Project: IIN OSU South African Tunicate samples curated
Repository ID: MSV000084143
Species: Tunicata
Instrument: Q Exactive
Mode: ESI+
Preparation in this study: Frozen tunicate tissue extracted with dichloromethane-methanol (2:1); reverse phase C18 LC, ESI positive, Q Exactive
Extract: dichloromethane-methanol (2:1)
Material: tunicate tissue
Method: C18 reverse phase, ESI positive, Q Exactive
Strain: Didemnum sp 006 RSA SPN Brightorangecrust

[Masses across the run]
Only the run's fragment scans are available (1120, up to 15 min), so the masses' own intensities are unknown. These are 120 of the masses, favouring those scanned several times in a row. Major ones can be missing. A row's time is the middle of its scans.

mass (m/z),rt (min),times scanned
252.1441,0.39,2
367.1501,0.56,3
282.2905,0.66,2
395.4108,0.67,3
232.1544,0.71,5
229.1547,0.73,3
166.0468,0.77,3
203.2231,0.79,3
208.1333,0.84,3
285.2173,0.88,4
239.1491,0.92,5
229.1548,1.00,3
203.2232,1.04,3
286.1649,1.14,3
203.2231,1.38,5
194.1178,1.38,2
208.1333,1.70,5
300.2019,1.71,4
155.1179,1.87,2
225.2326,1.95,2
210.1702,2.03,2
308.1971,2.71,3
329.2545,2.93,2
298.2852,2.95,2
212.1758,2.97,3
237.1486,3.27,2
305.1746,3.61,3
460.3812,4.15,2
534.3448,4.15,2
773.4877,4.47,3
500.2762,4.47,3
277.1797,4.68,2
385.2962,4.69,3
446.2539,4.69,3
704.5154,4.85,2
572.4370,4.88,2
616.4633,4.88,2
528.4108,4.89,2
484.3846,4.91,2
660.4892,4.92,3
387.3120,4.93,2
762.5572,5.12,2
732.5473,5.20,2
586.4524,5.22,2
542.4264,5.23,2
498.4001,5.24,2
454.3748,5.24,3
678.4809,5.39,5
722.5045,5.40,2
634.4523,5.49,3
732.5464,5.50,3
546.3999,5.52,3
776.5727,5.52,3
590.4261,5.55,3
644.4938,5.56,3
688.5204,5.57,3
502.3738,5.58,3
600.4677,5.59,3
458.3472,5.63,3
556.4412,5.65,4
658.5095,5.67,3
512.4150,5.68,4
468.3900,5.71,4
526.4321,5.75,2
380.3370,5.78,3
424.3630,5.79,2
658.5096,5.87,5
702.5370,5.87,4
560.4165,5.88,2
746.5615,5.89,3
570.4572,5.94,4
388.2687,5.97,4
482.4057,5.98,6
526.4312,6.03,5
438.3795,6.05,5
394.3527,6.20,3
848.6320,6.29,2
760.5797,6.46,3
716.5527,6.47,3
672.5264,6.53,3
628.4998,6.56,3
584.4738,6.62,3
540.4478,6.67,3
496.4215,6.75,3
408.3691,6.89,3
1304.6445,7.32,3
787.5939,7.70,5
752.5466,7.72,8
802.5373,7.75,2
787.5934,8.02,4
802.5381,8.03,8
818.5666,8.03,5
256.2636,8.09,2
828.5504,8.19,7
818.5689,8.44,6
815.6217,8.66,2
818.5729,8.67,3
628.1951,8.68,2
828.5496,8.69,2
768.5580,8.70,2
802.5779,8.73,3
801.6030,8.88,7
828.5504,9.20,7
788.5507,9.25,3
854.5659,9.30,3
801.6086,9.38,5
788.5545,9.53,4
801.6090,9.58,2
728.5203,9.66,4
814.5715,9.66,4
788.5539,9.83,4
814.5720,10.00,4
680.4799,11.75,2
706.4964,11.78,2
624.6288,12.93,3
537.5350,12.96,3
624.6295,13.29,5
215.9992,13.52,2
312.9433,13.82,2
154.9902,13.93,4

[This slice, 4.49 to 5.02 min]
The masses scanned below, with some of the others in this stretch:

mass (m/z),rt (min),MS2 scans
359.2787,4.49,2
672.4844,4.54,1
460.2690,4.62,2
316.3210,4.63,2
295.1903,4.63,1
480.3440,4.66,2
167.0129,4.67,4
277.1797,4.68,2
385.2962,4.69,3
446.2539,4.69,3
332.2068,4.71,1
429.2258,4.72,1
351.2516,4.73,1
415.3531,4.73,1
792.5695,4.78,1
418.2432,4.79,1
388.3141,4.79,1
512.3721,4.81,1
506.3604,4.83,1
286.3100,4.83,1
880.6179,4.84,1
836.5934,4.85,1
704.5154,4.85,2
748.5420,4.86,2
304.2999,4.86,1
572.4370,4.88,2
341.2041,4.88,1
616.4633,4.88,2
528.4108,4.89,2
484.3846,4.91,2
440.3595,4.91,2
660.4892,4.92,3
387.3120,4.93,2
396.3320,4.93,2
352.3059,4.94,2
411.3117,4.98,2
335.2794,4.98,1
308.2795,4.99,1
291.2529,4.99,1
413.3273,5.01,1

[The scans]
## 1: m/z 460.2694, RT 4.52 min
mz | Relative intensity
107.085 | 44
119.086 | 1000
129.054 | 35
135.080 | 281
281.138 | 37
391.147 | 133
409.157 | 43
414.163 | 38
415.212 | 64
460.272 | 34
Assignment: Best ion formula, uncertain: C26H38NO6+. This scan alone may not settle the call. Estimated probability 0.81.
Assigned peaks: 460.272 = C26H38NO6+ (precursor); 415.212 = C24H31O6+ (loss of C2H7N); 135.080 = C9H11O+; 119.086 = C9H11+; 107.085 = C8H11+

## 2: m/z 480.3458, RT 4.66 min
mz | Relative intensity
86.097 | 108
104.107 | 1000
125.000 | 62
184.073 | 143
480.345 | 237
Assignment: The ion is C24H51NO6P+. Estimated probability 1.00. Likely class: Glycerophospholipids.
Assigned peaks: 480.345 = C24H51NO6P+ (precursor); 184.073 = C5H15NO4P+; 125.000 = C2H6O4P+; 104.107 = C5H14NO+; 86.097 = C5H12N+

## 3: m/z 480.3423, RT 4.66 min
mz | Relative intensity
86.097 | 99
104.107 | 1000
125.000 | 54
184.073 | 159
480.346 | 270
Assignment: The ion is C24H51NO6P+. Estimated probability 1.00. Likely class: Glycerophospholipids.
Assigned peaks: 480.346 = C24H51NO6P+ (precursor); 184.073 = C5H15NO4P+; 125.000 = C2H6O4P+; 104.107 = C5H14NO+; 86.097 = C5H12N+

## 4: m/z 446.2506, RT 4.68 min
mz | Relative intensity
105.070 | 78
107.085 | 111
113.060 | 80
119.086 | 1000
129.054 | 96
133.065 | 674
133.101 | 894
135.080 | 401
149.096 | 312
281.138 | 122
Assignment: C25H36NO6+; most likely C25H32O6 as [M+NH4]+. No structure assigned. Estimated probability 0.95.
Assigned peaks: 281.138 = C15H21O5+; 149.096 = C10H13O+; 135.080 = C9H11O+; 133.101 = C10H13+; 133.065 = C9H9O+; 129.054 = C6H9O3+; 119.086 = C9H11+; 113.060 = C6H9O2+; 107.085 = C8H11+; 105.070 = C8H9+
Chance of each structure for C25H32O6 [M+NH4]+: 0.19 Cc1ccc(C2OC3COC(c4ccc(C(C)C)cc4)OC3C(C(O)CO)O2)cc1C; 0.10 Cc1ccc(C2OCC3OC(c4ccc(C(C)C)cc4)OC(C(O)CO)C3O2)cc1C; 0.05 Cc1ccc(C2OC(C(O)CO)C3OC(c4ccc(C)c(C)c4)OC(C)C3O2)cc1C; 0.66 something else

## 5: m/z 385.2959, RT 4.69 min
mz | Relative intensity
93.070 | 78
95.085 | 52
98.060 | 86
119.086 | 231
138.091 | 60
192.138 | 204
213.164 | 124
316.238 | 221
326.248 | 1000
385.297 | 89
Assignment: Best ion formula, uncertain: C23H37N4O+. Estimated probability 0.74.
Assigned peaks: 385.297 = C23H37N4O+ (precursor); 326.248 = C22H32NO+ (loss of CH5N3); 316.238 = C19H30N3O+ (loss of C4H7N); 213.164 = C16H21+; 192.138 = C12H18NO+; 138.091 = C8H12NO+; 119.086 = C9H11+; 98.060 = C5H8NO+; 95.085 = C7H11+; 93.070 = C7H9+

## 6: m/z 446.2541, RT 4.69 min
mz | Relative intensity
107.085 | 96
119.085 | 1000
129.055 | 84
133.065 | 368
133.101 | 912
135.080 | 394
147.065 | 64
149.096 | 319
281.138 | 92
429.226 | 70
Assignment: C25H36NO6+; most likely C25H32O6 as [M+NH4]+. No structure assigned. Estimated probability 0.80.
Assigned peaks: 429.226 = C25H33O6+ (loss of NH3); 281.138 = C15H21O5+; 149.096 = C10H13O+; 147.065 = C6H11O4+; 135.080 = C9H11O+; 133.101 = C10H13+; 133.065 = C9H9O+; 129.055 = C6H9O3+; 119.085 = C9H11+; 107.085 = C8H11+
Chance of each structure for C25H32O6 [M+NH4]+: 0.12 Cc1ccc(C2OC3COC(c4ccc(C(C)C)cc4)OC3C(C(O)CO)O2)cc1C; 0.04 Cc1ccc(C2OCC3OC(c4ccc(C(C)C)cc4)OC(C(O)CO)C3O2)cc1C; 0.84 something else

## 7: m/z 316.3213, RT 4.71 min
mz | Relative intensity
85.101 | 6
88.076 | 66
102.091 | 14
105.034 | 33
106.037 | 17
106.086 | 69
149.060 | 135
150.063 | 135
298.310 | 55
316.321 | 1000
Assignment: The ion is C19H42NO2+.

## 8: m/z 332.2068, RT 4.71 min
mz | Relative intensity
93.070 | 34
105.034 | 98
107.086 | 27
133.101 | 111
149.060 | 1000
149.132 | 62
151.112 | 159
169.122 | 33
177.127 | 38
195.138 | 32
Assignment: Precursor ion composition C16H30NO6+; no structure assigned.
Assigned peaks: 151.112 = C10H15O+; 149.132 = C11H17+; 149.060 = C9H9O2+; 133.101 = C10H13+; 105.034 = C7H5O+

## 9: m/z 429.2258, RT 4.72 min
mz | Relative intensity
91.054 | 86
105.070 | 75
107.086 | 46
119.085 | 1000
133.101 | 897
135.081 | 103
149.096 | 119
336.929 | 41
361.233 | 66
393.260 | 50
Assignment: Elutes with scan 4, and together they fit one molecule, C25H32O6, as [M+NH4]+ there and [M+H]+ here. The ion is then C25H33O6+.
Assigned peaks: 149.096 = C10H13O+; 135.081 = C9H11O+; 133.101 = C10H13+; 119.085 = C9H11+; 107.086 = C8H11+; 105.070 = C8H9+; 91.054 = C7H7+

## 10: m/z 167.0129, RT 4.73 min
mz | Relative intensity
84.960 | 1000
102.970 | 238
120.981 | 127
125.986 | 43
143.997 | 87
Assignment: Reads as inorganic or metal-containing ion. Estimated probability 0.80.

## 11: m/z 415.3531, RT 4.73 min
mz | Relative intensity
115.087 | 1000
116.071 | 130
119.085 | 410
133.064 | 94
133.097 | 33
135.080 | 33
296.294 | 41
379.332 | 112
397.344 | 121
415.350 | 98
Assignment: C23H47N2O4+; most likely C23H46N2O4 as [M+H]+. No structure assigned. Estimated probability 0.96. Likely class: Carboxylic acids and derivatives.
Assigned peaks: 415.350 = C23H47N2O4+ (precursor); 397.344 = C23H45N2O3+ (loss of H2O); 379.332 = C23H43N2O2+ (loss of 2 H2O); 296.294 = C19H38NO+; 133.064 = C9H9O+; 119.085 = C9H11+; 116.071 = C5H10NO2+; 115.087 = C5H11N2O+
Chance of each structure for C23H46N2O4 [M+H]+: 0.19 3-hydroxyoctadecanoyl ornithine, CCCCCCCCCCCCCCCC(O)CC(=O)NC(CCCN)C(=O)O; 0.81 something else

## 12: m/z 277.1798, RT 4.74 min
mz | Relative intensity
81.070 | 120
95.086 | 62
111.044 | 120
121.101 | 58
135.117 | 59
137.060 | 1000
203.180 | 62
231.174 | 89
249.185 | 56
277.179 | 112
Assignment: The ion is C17H25O3+. Estimated probability 1.00.
Assigned peaks: 277.179 = C17H25O3+ (precursor); 249.185 = C16H25O2+ (loss of CO); 231.174 = C16H23O+ (loss of CH2O2); 203.180 = C15H23+ (loss of C2H2O3); 137.060 = C8H9O2+; 135.117 = C10H15+; 121.101 = C9H13+; 111.044 = C6H7O2+; 95.086 = C7H11+; 81.070 = C6H9+

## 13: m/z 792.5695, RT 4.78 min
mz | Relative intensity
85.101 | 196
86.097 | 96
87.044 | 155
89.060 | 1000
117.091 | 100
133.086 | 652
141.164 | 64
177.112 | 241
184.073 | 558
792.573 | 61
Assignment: Low-mass fragments fit 141.164 C10H21+, 89.060 C4H9O2+, 87.044 C4H7O2+, 86.097 C5H12N+, 85.101 C6H13+. Often a marker: 89.060 (polyethylene glycol unit); isomers are possible. Formula: undetermined. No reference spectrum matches.

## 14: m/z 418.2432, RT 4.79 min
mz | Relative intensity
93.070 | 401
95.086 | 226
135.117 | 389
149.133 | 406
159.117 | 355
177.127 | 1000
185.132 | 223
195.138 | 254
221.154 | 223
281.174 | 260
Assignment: C20H36NO8+; most likely C20H32O8 as [M+NH4]+. No structure assigned. Estimated probability 0.99.
Assigned peaks: 281.174 = C16H25O4+; 221.154 = C14H21O2+; 195.138 = C12H19O2+; 185.132 = C14H17+; 177.127 = C12H17O+; 159.117 = C12H15+; 149.133 = C11H17+; 135.117 = C10H15+; 95.086 = C7H11+; 93.070 = C7H9+

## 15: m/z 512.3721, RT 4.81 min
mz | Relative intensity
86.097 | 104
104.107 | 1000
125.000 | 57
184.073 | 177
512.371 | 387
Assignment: The ion is C25H55NO7P+. Estimated probability 0.99. Likely class: Glycerophospholipids.
Assigned peaks: 512.371 = C25H55NO7P+ (precursor); 184.073 = C5H15NO4P+; 125.000 = C2H6O4P+; 104.107 = C5H14NO+; 86.097 = C5H12N+

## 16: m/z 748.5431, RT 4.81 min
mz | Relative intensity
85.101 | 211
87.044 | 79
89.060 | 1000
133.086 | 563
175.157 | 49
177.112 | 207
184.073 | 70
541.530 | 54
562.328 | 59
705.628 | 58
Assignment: C36H78NO14+; most likely C36H74O14 as [M+NH4]+. No structure assigned. Estimated probability 0.76. Likely class: Organooxygen compounds.
Assigned peaks: 177.112 = C8H17O4+; 133.086 = C6H13O3+; 89.060 = C4H9O2+; 87.044 = C4H7O2+; 85.101 = C6H13+
Chance of each structure for C36H74O14 [M+NH4]+: 0.48 CCCCCCCCCCOCCOCCOCCOCCOCCOCCOCCOCCOCCOCCOCCOCCOCCO; 0.52 something else

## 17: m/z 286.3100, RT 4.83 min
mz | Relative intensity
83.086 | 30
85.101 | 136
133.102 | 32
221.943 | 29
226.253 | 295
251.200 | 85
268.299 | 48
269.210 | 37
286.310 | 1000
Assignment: C18H40NO+; most likely C18H39NO as [M+H]+. No structure assigned. Estimated probability 0.91.
Assigned peaks: 286.310 = C18H40NO+ (precursor); 268.299 = C18H38N+ (loss of H2O); 226.253 = C15H32N+ (loss of C3H8O); 85.101 = C6H13+; 83.086 = C6H11+

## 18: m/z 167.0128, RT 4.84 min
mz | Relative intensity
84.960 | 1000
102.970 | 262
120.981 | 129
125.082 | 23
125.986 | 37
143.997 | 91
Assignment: Reads as inorganic or metal-containing ion. Estimated probability 0.80.

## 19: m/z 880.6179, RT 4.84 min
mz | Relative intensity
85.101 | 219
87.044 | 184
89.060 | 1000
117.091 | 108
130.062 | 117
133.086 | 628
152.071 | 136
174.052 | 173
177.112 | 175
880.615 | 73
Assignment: C42H90NO17+; most likely C42H86O17 as [M+NH4]+. No structure assigned. Estimated probability 0.90. Likely class: Organooxygen compounds.
Assigned peaks: 880.615 = C42H90NO17+ (precursor); 177.112 = C8H17O4+; 152.071 = C8H10NO2+; 133.086 = C6H13O3+; 117.091 = C6H13O2+; 89.060 = C4H9O2+; 87.044 = C4H7O2+; 85.101 = C6H13+

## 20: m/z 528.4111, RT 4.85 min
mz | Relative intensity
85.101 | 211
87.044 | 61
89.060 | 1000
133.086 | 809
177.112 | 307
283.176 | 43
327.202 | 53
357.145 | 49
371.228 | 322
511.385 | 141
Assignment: Tentatively CCCCCCCCCCOCCOCCOCCOCCOCCOCCOCCOCCO or a related isomer (C26H54O9, [M+NH4]+). Estimated probability 0.68. Likely class: Organooxygen compounds.
Assigned peaks: 511.385 = C26H55O9+ (loss of NH3); 371.228 = C16H35O9+; 327.202 = C14H31O8+; 283.176 = C12H27O7+; 177.112 = C8H17O4+; 133.086 = C6H13O3+; 89.060 = C4H9O2+; 87.044 = C4H7O2+; 85.101 = C6H13+

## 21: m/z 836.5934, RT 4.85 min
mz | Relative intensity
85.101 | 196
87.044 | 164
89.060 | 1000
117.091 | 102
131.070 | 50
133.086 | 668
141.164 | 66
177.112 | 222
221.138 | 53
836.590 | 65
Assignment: C40H86NO16+; most likely C40H82O16 as [M+NH4]+. No structure assigned. Estimated probability 0.98. Likely class: Organooxygen compounds.
Assigned peaks: 836.590 = C40H86NO16+ (precursor); 221.138 = C10H21O5+; 177.112 = C8H17O4+; 141.164 = C10H21+; 133.086 = C6H13O3+; 131.070 = C6H11O3+; 117.091 = C6H13O2+; 89.060 = C4H9O2+; 87.044 = C4H7O2+; 85.101 = C6H13+
Chance of each structure for C40H82O16 [M+NH4]+: 0.43 CCCCCCCCCCOCCOCCOCCOCCOCCOCCOCCOCCOCCOCCOCCOCCOCCOCCOCCO; 0.57 something else

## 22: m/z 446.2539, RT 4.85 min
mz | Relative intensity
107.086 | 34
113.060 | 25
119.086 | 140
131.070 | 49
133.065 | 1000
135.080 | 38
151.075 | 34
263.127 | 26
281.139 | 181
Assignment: C25H36NO6+; most likely C25H32O6 as [M+NH4]+. No structure assigned. Estimated probability 0.93.
Assigned peaks: 281.139 = C15H21O5+; 133.065 = C9H9O+; 131.070 = C6H11O3+; 119.086 = C9H11+
Chance of each structure for C25H32O6 [M+NH4]+: 0.18 Cc1ccc(C2OC3COC(c4ccc(C(C)C)cc4)OC3C(C(O)CO)O2)cc1C; 0.10 Cc1ccc(C2OCC3OC(c4ccc(C(C)C)cc4)OC(C(O)CO)C3O2)cc1C; 0.05 Cc1ccc(C2OC(C(O)CO)C3OC(c4ccc(C)c(C)c4)OC(C)C3O2)cc1C; 0.67 something else

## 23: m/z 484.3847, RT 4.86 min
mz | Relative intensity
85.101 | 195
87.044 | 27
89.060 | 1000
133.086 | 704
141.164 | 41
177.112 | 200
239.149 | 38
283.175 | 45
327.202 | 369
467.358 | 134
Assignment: Tentatively CCCCCCCCCCOCCOCCOCCOCCOCCOCCOCCO or a related isomer (C24H50O8, [M+NH4]+). Estimated probability 0.65. Likely class: Organooxygen compounds.
Assigned peaks: 467.358 = C24H51O8+ (loss of NH3); 327.202 = C14H31O8+; 283.175 = C12H27O7+; 177.112 = C8H17O4+; 141.164 = C10H21+; 133.086 = C6H13O3+; 89.060 = C4H9O2+; 85.101 = C6H13+

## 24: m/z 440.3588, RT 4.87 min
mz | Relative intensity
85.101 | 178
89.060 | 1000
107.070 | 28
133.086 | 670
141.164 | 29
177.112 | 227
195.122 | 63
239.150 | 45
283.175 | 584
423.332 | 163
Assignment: C22H50NO7+; most likely C22H46O7 as [M+NH4]+. No structure assigned. Estimated probability 0.98. Likely class: Organooxygen compounds.
Assigned peaks: 423.332 = C22H47O7+ (loss of NH3); 283.175 = C12H27O7+; 239.150 = C10H23O6+; 195.122 = C8H19O5+; 177.112 = C8H17O4+; 133.086 = C6H13O3+; 89.060 = C4H9O2+; 85.101 = C6H13+
Chance of each structure for C22H46O7 [M+NH4]+: 0.45 CCCCCCCCCCOCCOCCOCCOCCOCCOCCO; 0.06 CC(C)CCCCCCCOCCOCCOCCOCCOCCOCCO; 0.49 something else

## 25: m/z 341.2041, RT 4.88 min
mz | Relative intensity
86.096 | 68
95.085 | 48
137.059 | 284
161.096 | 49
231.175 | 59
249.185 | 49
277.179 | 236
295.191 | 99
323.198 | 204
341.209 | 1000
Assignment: Low-mass fragments fit 95.085 C7H11+, 86.096 C5H12N+. Often a marker: 86.096 (leucine or isoleucine immonium); isomers are possible. Formula: undetermined. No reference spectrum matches.

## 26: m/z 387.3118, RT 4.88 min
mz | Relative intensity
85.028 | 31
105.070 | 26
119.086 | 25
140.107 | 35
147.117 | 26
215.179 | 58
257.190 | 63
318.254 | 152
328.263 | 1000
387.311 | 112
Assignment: Best ion formula, uncertain: C23H39N4O+. Estimated probability 0.69.
Assigned peaks: 387.311 = C23H39N4O+ (precursor); 328.263 = C22H34NO+ (loss of CH5N3); 318.254 = C19H32N3O+ (loss of C4H7N); 257.190 = C18H25O+; 215.179 = C16H23+

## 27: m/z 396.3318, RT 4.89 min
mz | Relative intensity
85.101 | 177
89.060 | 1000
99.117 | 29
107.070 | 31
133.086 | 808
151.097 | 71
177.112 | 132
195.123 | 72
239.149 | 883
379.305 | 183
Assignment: Tentatively 2-[2-[2-[2-(2-decoxyethoxy)ethoxy]ethoxy]ethoxy]ethanol, CCCCCCCCCCOCCOCCOCCOCCOCCO or a related isomer (C20H42O6, [M+NH4]+). Estimated probability 0.57. Likely class: Organooxygen compounds.
Assigned peaks: 379.305 = C20H43O6+ (loss of NH3); 239.149 = C10H23O6+; 195.123 = C8H19O5+; 177.112 = C8H17O4+; 151.097 = C6H15O4+; 133.086 = C6H13O3+; 89.060 = C4H9O2+; 85.101 = C6H13+

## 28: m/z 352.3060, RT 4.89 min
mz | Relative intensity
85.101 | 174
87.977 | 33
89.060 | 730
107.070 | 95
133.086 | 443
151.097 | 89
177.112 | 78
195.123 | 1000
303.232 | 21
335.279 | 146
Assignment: C18H42NO5+; most likely C18H38O5 as [M+NH4]+. No structure assigned. Estimated probability 0.98. Likely class: Organooxygen compounds.
Assigned peaks: 335.279 = C18H39O5+ (loss of NH3); 195.123 = C8H19O5+; 151.097 = C6H15O4+; 107.070 = C4H11O3+; 85.101 = C6H13+
Chance of each structure for C18H38O5 [M+NH4]+: 0.37 2-[2-[2-(2-decoxyethoxy)ethoxy]ethoxy]ethanol, CCCCCCCCCCOCCOCCOCCOCCO; 0.05 2-[2-[2-[2-(8-methylnonoxy)ethoxy]ethoxy]ethoxy]ethanol, CC(C)CCCCCCCOCCOCCOCCOCCO; 0.58 something else

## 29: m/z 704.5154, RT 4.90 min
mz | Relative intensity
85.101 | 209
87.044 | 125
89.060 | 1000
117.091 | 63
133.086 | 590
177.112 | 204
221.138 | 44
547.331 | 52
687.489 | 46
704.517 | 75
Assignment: Tentatively CCCCCCCCCCOCCOCCOCCOCCOCCOCCOCCOCCOCCOCCOCCOCCO or a related isomer (C34H70O13, [M+NH4]+). Estimated probability 0.54. Likely class: Organooxygen compounds.
Assigned peaks: 704.517 = C34H74NO13+ (precursor); 687.489 = C34H71O13+ (loss of NH3); 547.331 = C24H51O13+; 221.138 = C10H21O5+; 177.112 = C8H17O4+; 133.086 = C6H13O3+; 117.091 = C6H13O2+; 89.060 = C4H9O2+; 87.044 = C4H7O2+; 85.101 = C6H13+

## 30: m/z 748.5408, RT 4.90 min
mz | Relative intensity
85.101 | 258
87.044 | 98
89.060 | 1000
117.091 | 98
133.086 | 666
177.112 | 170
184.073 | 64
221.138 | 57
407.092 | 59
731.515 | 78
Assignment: Tentatively CCCCCCCCCCOCCOCCOCCOCCOCCOCCOCCOCCOCCOCCOCCOCCOCCO or a related isomer (C36H74O14, [M+NH4]+). Estimated probability 0.58. Likely class: Organooxygen compounds.
Assigned peaks: 731.515 = C36H75O14+ (loss of NH3); 221.138 = C10H21O5+; 177.112 = C8H17O4+; 133.086 = C6H13O3+; 117.091 = C6H13O2+; 89.060 = C4H9O2+; 87.044 = C4H7O2+; 85.101 = C6H13+

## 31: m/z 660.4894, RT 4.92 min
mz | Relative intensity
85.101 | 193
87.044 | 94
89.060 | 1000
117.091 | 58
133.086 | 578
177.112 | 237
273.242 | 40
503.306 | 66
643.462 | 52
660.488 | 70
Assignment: Tentatively CCCCCCCCCCOCCOCCOCCOCCOCCOCCOCCOCCOCCOCCOCCO or a related isomer (C32H66O12, [M+NH4]+). Estimated probability 0.59. Likely class: Organooxygen compounds.
Assigned peaks: 660.488 = C32H70NO12+ (precursor); 643.462 = C32H67O12+ (loss of NH3); 503.306 = C22H47O12+; 273.242 = C16H33O3+; 177.112 = C8H17O4+; 133.086 = C6H13O3+; 117.091 = C6H13O2+; 89.060 = C4H9O2+; 87.044 = C4H7O2+; 85.101 = C6H13+

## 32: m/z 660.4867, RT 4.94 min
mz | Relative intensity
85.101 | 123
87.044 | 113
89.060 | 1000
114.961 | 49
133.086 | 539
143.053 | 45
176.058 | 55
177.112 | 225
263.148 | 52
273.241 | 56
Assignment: C32H70NO12+; most likely C32H66O12 as [M+NH4]+. No structure assigned. Estimated probability 0.95. Likely class: Organooxygen compounds.
Assigned peaks: 273.241 = C16H33O3+; 263.148 = C12H23O6+; 177.112 = C8H17O4+; 133.086 = C6H13O3+; 89.060 = C4H9O2+; 87.044 = C4H7O2+; 85.101 = C6H13+
Chance of each structure for C32H66O12 [M+NH4]+: 0.47 CCCCCCCCCCOCCOCCOCCOCCOCCOCCOCCOCCOCCOCCOCCO; 0.53 something else

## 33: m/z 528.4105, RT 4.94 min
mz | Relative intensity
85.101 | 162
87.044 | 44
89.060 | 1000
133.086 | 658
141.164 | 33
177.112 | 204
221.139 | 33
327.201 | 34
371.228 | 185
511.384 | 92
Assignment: Tentatively CCCCCCCCCCOCCOCCOCCOCCOCCOCCOCCOCCO or a related isomer (C26H54O9, [M+NH4]+). Estimated probability 0.69. Likely class: Organooxygen compounds.
Assigned peaks: 511.384 = C26H55O9+ (loss of NH3); 371.228 = C16H35O9+; 177.112 = C8H17O4+; 133.086 = C6H13O3+; 89.060 = C4H9O2+; 87.044 = C4H7O2+; 85.101 = C6H13+

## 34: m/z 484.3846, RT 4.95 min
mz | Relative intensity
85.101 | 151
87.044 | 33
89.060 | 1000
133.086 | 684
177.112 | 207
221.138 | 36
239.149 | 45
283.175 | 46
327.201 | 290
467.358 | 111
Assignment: Tentatively CCCCCCCCCCOCCOCCOCCOCCOCCOCCOCCO or a related isomer (C24H50O8, [M+NH4]+). Estimated probability 0.65. Likely class: Organooxygen compounds.
Assigned peaks: 467.358 = C24H51O8+ (loss of NH3); 327.201 = C14H31O8+; 283.175 = C12H27O7+; 239.149 = C10H23O6+; 177.112 = C8H17O4+; 133.086 = C6H13O3+; 89.060 = C4H9O2+; 85.101 = C6H13+

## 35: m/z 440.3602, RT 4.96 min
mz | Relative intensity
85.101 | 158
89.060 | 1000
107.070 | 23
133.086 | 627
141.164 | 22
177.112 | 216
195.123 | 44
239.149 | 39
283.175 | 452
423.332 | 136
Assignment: C22H50NO7+; most likely C22H46O7 as [M+NH4]+. No structure assigned. Estimated probability 0.98. Likely class: Organooxygen compounds.
Assigned peaks: 423.332 = C22H47O7+ (loss of NH3); 283.175 = C12H27O7+; 195.123 = C8H19O5+; 177.112 = C8H17O4+; 133.086 = C6H13O3+; 89.060 = C4H9O2+; 85.101 = C6H13+
Chance of each structure for C22H46O7 [M+NH4]+: 0.45 CCCCCCCCCCOCCOCCOCCOCCOCCOCCO; 0.06 CC(C)CCCCCCCOCCOCCOCCOCCOCCOCCO; 0.49 something else

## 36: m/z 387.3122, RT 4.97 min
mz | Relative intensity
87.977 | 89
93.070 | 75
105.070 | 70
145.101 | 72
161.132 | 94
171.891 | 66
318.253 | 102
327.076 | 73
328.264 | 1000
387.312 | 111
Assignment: Formula candidates: C23H39N4O+ 0.73. If right, neutral C23H38N4O, [M+H]+. Under C23H39N4O+: peaks explained: 328.264 C22H34NO+, 318.253 C19H32N3O+, 161.132 C12H17+, 145.101 C11H13+, 105.070 C8H9+, 93.070 C7H9+. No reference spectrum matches.

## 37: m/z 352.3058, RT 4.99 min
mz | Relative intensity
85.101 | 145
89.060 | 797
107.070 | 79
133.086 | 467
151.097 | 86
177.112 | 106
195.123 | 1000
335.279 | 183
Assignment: C18H42NO5+; most likely C18H38O5 as [M+NH4]+. No structure assigned. Estimated probability 0.98. Likely class: Organooxygen compounds.
Assigned peaks: 335.279 = C18H39O5+ (loss of NH3); 195.123 = C8H19O5+; 151.097 = C6H15O4+; 107.070 = C4H11O3+; 85.101 = C6H13+
Chance of each structure for C18H38O5 [M+NH4]+: 0.37 2-[2-[2-(2-decoxyethoxy)ethoxy]ethoxy]ethanol, CCCCCCCCCCOCCOCCOCCOCCO; 0.05 2-[2-[2-[2-(8-methylnonoxy)ethoxy]ethoxy]ethoxy]ethanol, CC(C)CCCCCCCOCCOCCOCCOCCO; 0.58 something else

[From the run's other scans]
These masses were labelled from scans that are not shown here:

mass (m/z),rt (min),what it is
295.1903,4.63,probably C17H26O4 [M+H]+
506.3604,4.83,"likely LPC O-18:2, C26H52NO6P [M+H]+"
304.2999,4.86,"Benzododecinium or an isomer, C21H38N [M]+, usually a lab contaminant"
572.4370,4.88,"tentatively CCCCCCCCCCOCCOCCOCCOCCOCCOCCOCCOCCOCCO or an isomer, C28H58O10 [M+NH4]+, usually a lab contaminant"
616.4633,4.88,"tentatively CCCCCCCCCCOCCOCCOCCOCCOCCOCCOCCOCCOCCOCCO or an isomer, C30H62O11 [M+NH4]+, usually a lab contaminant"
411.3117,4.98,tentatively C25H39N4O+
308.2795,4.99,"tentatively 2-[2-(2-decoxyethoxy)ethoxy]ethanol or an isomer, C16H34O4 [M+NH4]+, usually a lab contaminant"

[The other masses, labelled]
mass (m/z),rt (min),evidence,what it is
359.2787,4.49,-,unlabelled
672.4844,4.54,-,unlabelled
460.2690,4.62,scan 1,tentatively C26H38NO6+
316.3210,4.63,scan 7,probably C19H42NO2+
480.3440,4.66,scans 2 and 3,C24H51NO6P+
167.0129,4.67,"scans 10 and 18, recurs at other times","probably an inorganic or metal-containing ion (perhaps background, or a peak's tail)"
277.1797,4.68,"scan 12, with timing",probably [M+H-H2O]+ of the molecule that gives 295.1903 (C17H26O4)
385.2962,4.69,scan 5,tentatively C23H37N4O+
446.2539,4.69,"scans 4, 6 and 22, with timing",probably [M+NH4]+ of the molecule that gives 429.2258 (C25H32O6)
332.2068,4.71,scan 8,C16H30NO6+
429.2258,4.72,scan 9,probably C25H32O6 [M+H]+
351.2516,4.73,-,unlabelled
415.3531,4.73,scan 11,probably C23H46N2O4 [M+H]+
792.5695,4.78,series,"probably an ethoxylated polymer, in a series with steps of C2H4O"
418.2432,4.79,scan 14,probably C20H32O8 [M+NH4]+
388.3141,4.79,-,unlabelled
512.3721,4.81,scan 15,C25H55NO7P+
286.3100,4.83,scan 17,probably C18H39NO [M+H]+
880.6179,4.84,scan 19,"probably C42H86O17 [M+NH4]+, in a PEG-type series, so probably a contaminant"
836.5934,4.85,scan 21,"probably C40H82O16 [M+NH4]+, in a PEG-type series, so probably a contaminant"
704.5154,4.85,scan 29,"tentatively CCCCCCCCCCOCCOCCOCCOCCOCCOCCOCCOCCOCCOCCOCCOCCO or an isomer, C34H70O13 [M+NH4]+, usually a lab contaminant"
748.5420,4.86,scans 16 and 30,"tentatively CCCCCCCCCCOCCOCCOCCOCCOCCOCCOCCOCCOCCOCCOCCOCCOCCO or an isomer, C36H74O14 [M+NH4]+, usually a lab contaminant"
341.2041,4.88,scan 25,unlabelled
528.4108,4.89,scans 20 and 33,"tentatively CCCCCCCCCCOCCOCCOCCOCCOCCOCCOCCOCCO or an isomer, C26H54O9 [M+NH4]+, usually a lab contaminant"
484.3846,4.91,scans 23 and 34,"tentatively CCCCCCCCCCOCCOCCOCCOCCOCCOCCOCCO or an isomer, C24H50O8 [M+NH4]+, usually a lab contaminant"
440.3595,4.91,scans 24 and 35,"probably C22H46O7 [M+NH4]+, in a PEG-type series, so probably a contaminant"
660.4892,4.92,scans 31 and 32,"tentatively CCCCCCCCCCOCCOCCOCCOCCOCCOCCOCCOCCOCCOCCOCCO or an isomer, C32H66O12 [M+NH4]+, usually a lab contaminant"
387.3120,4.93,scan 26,tentatively C23H39N4O+
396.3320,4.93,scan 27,"tentatively 2-[2-[2-[2-(2-decoxyethoxy)ethoxy]ethoxy]ethoxy]ethanol or an isomer, C20H42O6 [M+NH4]+, usually a lab contaminant"
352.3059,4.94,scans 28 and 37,"probably C18H38O5 [M+NH4]+, in a PEG-type series, so probably a contaminant"
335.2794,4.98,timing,"probably [M+H]+ of the molecule that gives 352.3059 (C18H38O5), in a PEG-type series, so probably a contaminant"
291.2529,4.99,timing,"probably [M+H]+ of the molecule that gives 308.2795 (tentatively 2-[2-(2-decoxyethoxy)ethoxy]ethanol or an isomer), usually a lab contaminant"
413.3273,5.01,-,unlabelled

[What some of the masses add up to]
- At 4.63 min, 2 masses probably come from one molecule, C17H26O4: 295.1903 [M+H]+ and 277.1797 [M+H-H2O]+.
- At 4.72 min, 2 masses probably come from one molecule, C25H32O6: 429.2258 [M+H]+ and 446.2539 [M+NH4]+.
- At 4.94 min, 2 masses probably come from one molecule, C18H38O5, in a PEG-type series, so probably a contaminant: 352.3059 [M+NH4]+ and 335.2794 [M+H]+.
- At 4.99 min, 2 masses probably come from one molecule, tentatively 2-[2-(2-decoxyethoxy)ethoxy]ethanol or an isomer (C16H34O4), usually a lab contaminant: 308.2795 [M+NH4]+ and 291.2529 [M+H]+.